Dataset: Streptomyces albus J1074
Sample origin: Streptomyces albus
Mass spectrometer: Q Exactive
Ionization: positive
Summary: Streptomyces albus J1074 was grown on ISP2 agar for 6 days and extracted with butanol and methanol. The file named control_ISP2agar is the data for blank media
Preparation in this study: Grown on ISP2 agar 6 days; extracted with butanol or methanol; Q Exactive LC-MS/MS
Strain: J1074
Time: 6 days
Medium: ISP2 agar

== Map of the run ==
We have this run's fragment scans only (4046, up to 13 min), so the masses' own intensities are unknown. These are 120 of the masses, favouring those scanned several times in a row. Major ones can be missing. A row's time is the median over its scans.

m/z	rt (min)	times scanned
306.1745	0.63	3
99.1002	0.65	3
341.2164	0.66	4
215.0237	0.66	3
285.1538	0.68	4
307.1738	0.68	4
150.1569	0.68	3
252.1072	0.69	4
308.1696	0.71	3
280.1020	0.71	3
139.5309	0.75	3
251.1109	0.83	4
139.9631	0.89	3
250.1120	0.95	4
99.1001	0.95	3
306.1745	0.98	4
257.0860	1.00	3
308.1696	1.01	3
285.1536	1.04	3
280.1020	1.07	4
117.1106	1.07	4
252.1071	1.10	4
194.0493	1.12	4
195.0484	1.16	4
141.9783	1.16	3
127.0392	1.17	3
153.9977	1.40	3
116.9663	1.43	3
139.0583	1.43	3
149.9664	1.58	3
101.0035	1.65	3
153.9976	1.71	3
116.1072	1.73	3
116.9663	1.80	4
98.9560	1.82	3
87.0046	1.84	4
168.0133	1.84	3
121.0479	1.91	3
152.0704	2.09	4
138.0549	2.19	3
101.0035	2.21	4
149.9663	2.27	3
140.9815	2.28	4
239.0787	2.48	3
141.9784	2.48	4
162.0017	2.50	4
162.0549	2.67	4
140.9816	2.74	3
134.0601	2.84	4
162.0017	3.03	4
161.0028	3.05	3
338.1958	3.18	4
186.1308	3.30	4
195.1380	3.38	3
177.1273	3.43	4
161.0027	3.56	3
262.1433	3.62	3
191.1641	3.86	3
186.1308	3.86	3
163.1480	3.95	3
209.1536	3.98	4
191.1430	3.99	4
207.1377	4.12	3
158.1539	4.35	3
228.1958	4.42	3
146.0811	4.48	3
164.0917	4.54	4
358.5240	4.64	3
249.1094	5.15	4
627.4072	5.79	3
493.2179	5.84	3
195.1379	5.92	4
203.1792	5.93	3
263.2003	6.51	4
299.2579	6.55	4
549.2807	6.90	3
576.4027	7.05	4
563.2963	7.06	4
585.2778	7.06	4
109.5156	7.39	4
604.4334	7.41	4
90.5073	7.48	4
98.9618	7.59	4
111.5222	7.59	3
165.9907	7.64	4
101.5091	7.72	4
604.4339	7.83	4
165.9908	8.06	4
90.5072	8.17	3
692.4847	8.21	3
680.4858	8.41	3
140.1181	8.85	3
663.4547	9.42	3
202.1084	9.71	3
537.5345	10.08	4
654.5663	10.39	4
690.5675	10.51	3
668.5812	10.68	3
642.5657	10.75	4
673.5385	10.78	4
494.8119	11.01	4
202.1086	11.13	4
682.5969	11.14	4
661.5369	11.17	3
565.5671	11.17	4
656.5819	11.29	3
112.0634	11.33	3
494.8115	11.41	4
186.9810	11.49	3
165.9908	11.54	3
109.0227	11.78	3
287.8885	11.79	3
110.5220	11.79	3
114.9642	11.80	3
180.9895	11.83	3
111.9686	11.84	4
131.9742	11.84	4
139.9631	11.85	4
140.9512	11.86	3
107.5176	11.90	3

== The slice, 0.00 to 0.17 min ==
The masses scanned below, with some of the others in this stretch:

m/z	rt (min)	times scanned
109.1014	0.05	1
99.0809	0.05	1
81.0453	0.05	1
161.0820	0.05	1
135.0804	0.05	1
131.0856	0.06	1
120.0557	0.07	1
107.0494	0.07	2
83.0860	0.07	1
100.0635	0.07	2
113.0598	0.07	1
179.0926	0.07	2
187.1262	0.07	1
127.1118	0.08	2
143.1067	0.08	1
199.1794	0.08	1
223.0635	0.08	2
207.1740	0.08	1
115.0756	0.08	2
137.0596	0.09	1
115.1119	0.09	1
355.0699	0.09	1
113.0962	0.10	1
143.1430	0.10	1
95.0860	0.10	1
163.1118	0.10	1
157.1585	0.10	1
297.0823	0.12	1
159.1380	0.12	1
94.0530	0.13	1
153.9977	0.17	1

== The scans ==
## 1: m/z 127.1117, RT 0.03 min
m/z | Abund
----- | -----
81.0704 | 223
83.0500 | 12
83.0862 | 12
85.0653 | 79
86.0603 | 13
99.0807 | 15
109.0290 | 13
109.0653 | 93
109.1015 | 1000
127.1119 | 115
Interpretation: The ion is C8H15O+.
Annotated peaks:
127.1119 precursor
109.1015 C8H13+ (H2O lost)
85.0653 C5H9O+ (C3H6 lost)
81.0704 C6H9+ (C2H6O lost)

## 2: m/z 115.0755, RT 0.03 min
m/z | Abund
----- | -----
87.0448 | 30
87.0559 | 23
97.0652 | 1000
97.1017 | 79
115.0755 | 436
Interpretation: C6H11O2+; most likely C6H10O2 as [M+H]+. No structure assigned.
Chance of each structure for C6H10O2 [M+H]+:
2-Hexenoic acid, CCCC=CC(=O)O, p=0.13
Gamma-Caprolactone, CCC1CCC(=O)O1, p=0.05
4-Methyl-2-pentenoic acid, CC(C)C=CC(=O)O, p=0.05
5-Hexanolide, CC1CCCC(=O)O1, p=0.03
Hexane-2,5-dione, CC(=O)CCC(C)=O, p=0.03
something else, p=0.71
Annotated peaks:
115.0755 precursor
97.0652 C6H9O+ (H2O lost)

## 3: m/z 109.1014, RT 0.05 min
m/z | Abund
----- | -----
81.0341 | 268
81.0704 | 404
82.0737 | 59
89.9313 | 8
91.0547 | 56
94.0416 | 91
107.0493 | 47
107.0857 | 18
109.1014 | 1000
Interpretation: Ion formula probably C8H13+. This scan alone may not settle the call.

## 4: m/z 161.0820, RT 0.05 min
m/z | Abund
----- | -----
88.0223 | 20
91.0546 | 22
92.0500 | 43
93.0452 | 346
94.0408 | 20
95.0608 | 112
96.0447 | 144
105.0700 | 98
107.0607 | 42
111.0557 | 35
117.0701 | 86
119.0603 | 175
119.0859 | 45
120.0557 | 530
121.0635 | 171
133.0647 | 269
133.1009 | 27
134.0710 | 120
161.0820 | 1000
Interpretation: The ion is C8H9N4+.
Annotated peaks:
161.0820 precursor
121.0635 C6H7N3+•
120.0557 C6H6N3+ (C2H3N lost)
119.0603 C7H7N2+ (CH2N2 lost)
107.0607 C6H7N2+ (C2H2N2 lost)
95.0608 C5H7N2+ (C3H2N2 lost)
93.0452 C5H5N2+ (C3H4N2 lost)
92.0500 C6H6N+ (C2H3N3 lost)

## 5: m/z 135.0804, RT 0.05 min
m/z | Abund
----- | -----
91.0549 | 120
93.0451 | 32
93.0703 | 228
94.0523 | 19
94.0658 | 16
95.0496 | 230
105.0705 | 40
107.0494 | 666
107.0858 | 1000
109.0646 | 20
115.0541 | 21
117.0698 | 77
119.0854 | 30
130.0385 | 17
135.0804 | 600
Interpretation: The ion is C9H11O+.
Annotated peaks:
135.0804 precursor
117.0698 C9H9+ (H2O lost)
107.0858 C8H11+ (CO lost)
107.0494 C7H7O+ (C2H4 lost)
105.0705 C8H9+ (CH2O lost)
95.0496 C6H7O+ (C3H4 lost)
93.0703 C7H9+ (C2H2O lost)
91.0549 C7H7+ (C2H4O lost)

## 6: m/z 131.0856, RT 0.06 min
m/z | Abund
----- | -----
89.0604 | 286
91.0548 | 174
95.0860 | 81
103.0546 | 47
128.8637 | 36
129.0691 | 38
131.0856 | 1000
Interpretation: Ion formula probably C10H11+. The call may need more than this one scan.

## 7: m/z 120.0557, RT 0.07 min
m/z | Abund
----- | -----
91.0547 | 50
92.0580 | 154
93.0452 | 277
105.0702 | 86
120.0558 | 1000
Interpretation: C6H6N3+; most likely C6H5N3 as [M+H]+. No structure assigned.

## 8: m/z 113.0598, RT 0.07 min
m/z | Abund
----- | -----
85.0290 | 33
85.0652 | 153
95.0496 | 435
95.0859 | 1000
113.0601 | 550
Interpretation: C6H9O2+; most likely C6H8O2 as [M+H]+. No structure assigned.

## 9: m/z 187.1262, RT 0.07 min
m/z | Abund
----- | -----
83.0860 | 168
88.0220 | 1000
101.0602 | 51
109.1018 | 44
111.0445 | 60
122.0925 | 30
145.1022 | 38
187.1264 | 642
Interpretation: C9H19N2S+; most likely C9H18N2S as [M+H]+. No structure assigned. This scan alone may not settle the call.
Annotated peaks:
187.1264 precursor
109.1018 C8H13+ (CH6N2S lost)
88.0220 C3H6NS+ (C6H13N lost)
83.0860 C6H11+ (C3H8N2S lost)

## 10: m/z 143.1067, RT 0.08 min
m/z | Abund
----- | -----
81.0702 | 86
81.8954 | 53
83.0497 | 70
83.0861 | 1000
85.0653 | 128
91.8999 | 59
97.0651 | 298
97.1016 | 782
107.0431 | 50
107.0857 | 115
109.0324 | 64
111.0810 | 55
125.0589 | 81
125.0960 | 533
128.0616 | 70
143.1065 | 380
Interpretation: C8H15O2+; most likely C8H14O2 as [M+H]+. No structure assigned. Class: Lactones.
Chance of each structure for C8H14O2 [M+H]+:
CCCC1CCCC(=O)O1, p=0.38
gamma-Octanolactone, CCCCC1CCC(=O)O1, p=0.12
something else, p=0.50
Annotated peaks:
143.1065 precursor
125.0960 C8H13O+ (H2O lost)
111.0810 C7H11O+ (CH4O lost)
107.0857 C8H11+ (2 H2O lost)
97.1016 C7H13+ (CH2O2 lost)
97.0651 C6H9O+ (C2H6O lost)
85.0653 C5H9O+ (C3H6O lost)
83.0861 C6H11+ (C2H4O2 lost)
83.0497 C5H7O+ (C3H8O lost)
81.0702 C6H9+ (C2H6O2 lost)

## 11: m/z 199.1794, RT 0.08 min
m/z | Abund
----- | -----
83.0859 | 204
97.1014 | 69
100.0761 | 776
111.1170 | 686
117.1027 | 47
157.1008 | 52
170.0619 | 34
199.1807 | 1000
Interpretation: Small ions: 117.1027 C5H13N2O+, 111.1170 C8H15+, 100.0761 C5H10NO+, 97.1014 C7H13+, 83.0859 C6H11+.

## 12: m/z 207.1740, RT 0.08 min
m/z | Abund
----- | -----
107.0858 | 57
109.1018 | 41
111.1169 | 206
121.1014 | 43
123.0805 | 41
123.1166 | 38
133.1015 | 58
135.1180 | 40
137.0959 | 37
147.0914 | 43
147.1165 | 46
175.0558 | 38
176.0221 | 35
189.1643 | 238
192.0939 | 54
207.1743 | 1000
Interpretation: The ion is C14H23O+.
Annotated peaks:
207.1743 precursor
189.1643 C14H21+ (H2O lost)
147.1165 C11H15+ (C3H8O lost)
137.0959 C9H13O+ (C5H10 lost)
135.1180 C10H15+ (C4H8O lost)
133.1015 C10H13+ (C4H10O lost)
123.1166 C9H15+ (C5H8O lost)
123.0805 C8H11O+ (C6H12 lost)
121.1014 C9H13+ (C5H10O lost)
111.1169 C8H15+ (C6H8O lost)
109.1018 C8H13+ (C6H10O lost)
107.0858 C8H11+ (C6H12O lost)

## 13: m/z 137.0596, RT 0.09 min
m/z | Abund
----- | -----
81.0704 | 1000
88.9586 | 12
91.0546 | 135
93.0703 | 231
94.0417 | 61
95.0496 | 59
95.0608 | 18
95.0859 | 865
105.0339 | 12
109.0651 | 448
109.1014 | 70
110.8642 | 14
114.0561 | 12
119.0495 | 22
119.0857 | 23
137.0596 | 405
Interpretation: The ion is C8H9O2+.
Annotated peaks:
137.0596 precursor
109.0651 C7H9O+ (CO lost)
95.0496 C6H7O+ (C2H2O lost)
93.0703 C7H9+ (CO2 lost)
91.0546 C7H7+ (CH2O2 lost)
81.0704 C6H9+ (C2O2 lost)

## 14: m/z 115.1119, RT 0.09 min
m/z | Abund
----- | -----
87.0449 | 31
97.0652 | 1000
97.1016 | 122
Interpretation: Ion formula probably C7H15O+. Some main peaks are unassigned, so the spectrum may be mixed.

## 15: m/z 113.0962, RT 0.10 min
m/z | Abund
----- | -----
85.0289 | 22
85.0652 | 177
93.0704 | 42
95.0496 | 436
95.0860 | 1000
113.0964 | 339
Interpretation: C7H13O+; most likely C7H12O as [M+H]+. No structure assigned.
Chance of each structure for C7H12O [M+H]+:
2-methylcyclohexanone, CC1CCCCC1=O, p=0.43
5-Methyl-5-hexen-2-one, C=C(C)CCC(C)=O, p=0.10
4-Heptenal, CCC=CCCC=O, p=0.09
hept-4-en-2-one, CCC=CCC(C)=O, p=0.09
5-methylhex-4-enal, CC(C)=CCCC=O, p=0.04
something else, p=0.25
Annotated peaks:
113.0964 precursor
95.0860 C7H11+ (H2O lost)
85.0652 C5H9O+ (C2H4 lost)

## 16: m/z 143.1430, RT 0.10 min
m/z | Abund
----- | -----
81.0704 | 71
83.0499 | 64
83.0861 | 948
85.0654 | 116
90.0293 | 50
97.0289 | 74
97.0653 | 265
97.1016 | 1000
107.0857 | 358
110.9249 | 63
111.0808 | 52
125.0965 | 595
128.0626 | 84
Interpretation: C9H19O+; most likely C9H18O as [M+H]+. No structure assigned.
Annotated peaks:
97.1016 C7H13+ (C2H6O lost)
85.0654 C5H9O+ (C4H10 lost)
83.0861 C6H11+ (C3H8O lost)
81.0704 C6H9+

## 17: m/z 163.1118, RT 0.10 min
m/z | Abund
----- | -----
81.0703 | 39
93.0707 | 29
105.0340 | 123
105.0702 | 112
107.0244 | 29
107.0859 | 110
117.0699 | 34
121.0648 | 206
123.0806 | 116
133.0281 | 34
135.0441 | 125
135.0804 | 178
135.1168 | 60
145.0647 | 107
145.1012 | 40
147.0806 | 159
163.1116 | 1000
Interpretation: Ion formula probably C11H15O+. The call may need more than this one scan.
Annotated peaks:
163.1116 precursor
147.0806 C10H11O+ (CH4 lost)
145.1012 C11H13+ (H2O lost)
135.1168 C10H15+ (CO lost)
135.0804 C9H11O+ (C2H4 lost)
123.0806 C8H11O+ (C3H4 lost)
121.0648 C8H9O+ (C3H6 lost)
117.0699 C9H9+ (C2H6O lost)
107.0859 C8H11+ (C3H4O lost)
105.0702 C8H9+ (C3H6O lost)
105.0340 C7H5O+ (C4H10 lost)
93.0707 C7H9+ (C4H6O lost)
81.0703 C6H9+ (C5H6O lost)

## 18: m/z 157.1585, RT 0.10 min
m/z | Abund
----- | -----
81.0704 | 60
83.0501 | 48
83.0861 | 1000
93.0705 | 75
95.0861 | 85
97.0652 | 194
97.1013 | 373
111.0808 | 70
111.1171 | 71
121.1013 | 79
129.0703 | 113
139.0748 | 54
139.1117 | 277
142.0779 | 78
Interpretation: C10H21O+; most likely C10H20O as [M+H]+. No structure assigned.
Annotated peaks:
111.1171 C8H15+ (C2H6O lost)
97.1013 C7H13+ (C3H8O lost)
95.0861 C7H11+
83.0861 C6H11+ (C4H10O lost)
81.0704 C6H9+

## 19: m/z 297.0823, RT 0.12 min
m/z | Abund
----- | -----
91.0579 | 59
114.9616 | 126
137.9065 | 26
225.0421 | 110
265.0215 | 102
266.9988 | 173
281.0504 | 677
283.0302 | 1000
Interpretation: Probably not a sample metabolite as such: iron adduct ion, FeC10H25O4S+.

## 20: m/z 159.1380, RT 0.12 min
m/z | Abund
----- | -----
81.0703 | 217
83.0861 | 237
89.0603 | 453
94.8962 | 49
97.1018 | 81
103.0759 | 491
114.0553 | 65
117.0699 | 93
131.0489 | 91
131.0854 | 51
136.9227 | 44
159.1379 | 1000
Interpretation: C9H19O2+; most likely C9H18O2 as [M+H]+. No structure assigned. Class: Fatty Acyls.
Annotated peaks:
159.1379 precursor
103.0759 C5H11O2+ (C4H8 lost)
97.1018 C7H13+ (C2H6O2 lost)
83.0861 C6H11+ (C3H8O2 lost)
81.0703 C6H9+

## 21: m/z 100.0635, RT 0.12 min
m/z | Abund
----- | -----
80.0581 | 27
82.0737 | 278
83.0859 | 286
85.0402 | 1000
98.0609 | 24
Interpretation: Small ions: 85.0402 C3H5N2O+.

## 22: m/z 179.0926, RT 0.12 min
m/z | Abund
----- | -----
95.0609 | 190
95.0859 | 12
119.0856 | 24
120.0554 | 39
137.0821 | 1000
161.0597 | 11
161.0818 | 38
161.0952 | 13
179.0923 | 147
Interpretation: The ion is C8H11N4O+.
Annotated peaks:
179.0923 precursor
137.0821 C6H9N4+ (C2H2O lost)
95.0609 C5H7N2+ (C3H4N2O lost)

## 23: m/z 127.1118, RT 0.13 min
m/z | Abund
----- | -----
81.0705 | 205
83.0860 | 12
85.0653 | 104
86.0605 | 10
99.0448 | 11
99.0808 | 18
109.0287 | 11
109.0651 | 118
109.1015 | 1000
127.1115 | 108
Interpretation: The ion is C8H15O+.
Annotated peaks:
127.1115 precursor
109.1015 C8H13+ (H2O lost)
85.0653 C5H9O+ (C3H6 lost)
81.0705 C6H9+ (C2H6O lost)

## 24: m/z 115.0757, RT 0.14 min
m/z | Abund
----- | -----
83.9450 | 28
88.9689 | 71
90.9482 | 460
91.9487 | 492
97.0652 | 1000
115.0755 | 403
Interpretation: C6H11O2+; most likely C6H10O2 as [M+H]+. No structure assigned.
Chance of each structure for C6H10O2 [M+H]+:
2-Hexenoic acid, CCCC=CC(=O)O, p=0.13
Hexane-2,5-dione, CC(=O)CCC(C)=O, p=0.07
4-Methyl-2-pentenoic acid, CC(C)C=CC(=O)O, p=0.04
5-Hexanolide, CC1CCCC(=O)O1, p=0.04
Cyclopentanecarboxylic acid, O=C(O)C1CCCC1, p=0.03
something else, p=0.69
Annotated peaks:
115.0755 precursor
97.0652 C6H9O+ (H2O lost)

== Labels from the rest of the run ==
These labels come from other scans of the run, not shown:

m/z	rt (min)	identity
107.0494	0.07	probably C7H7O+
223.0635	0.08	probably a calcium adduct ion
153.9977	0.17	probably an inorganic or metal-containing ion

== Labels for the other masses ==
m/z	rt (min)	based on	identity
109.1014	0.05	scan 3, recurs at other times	tentatively C8H13+ (perhaps background, or a peak's tail)
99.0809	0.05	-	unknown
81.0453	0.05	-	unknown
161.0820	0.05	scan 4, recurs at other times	C8H9N4+ (perhaps background, or a peak's tail)
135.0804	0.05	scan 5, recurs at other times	C9H11O+ (perhaps background, or a peak's tail)
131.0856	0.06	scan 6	tentatively C10H11+
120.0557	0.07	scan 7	probably C6H5N3 [M+H]+
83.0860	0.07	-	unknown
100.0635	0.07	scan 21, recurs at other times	unknown (perhaps background, or a peak's tail)
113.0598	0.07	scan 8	probably C6H8O2 [M+H]+
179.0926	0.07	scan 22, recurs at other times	C8H11N4O+ (perhaps background, or a peak's tail)
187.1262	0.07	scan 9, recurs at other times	probably C9H18N2S [M+H]+ (perhaps background, or a peak's tail)
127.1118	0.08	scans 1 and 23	C8H15O+
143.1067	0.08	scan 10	probably C8H14O2 [M+H]+
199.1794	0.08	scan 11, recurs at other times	unknown (perhaps background, or a peak's tail)
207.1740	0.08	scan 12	C14H23O+
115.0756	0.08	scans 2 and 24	probably C6H10O2 [M+H]+
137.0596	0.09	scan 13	C8H9O2+
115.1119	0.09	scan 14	tentatively C7H15O+ (the spectrum may be mixed)
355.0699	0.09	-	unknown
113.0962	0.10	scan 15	probably C7H12O [M+H]+
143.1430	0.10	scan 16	probably C9H18O [M+H]+
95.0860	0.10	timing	probably [M+H-H2O]+ of the molecule that gives 113.0962 (C7H12O)
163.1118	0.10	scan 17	tentatively C11H15O+
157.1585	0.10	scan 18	probably C10H20O [M+H]+
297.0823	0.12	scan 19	probably an iron adduct ion
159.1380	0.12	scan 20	probably C9H18O2 [M+H]+
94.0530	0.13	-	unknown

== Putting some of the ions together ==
- At 0.10 min, 2 masses probably come from one molecule, C7H12O: 113.0962 [M+H]+ and 95.0860 [M+H-H2O]+.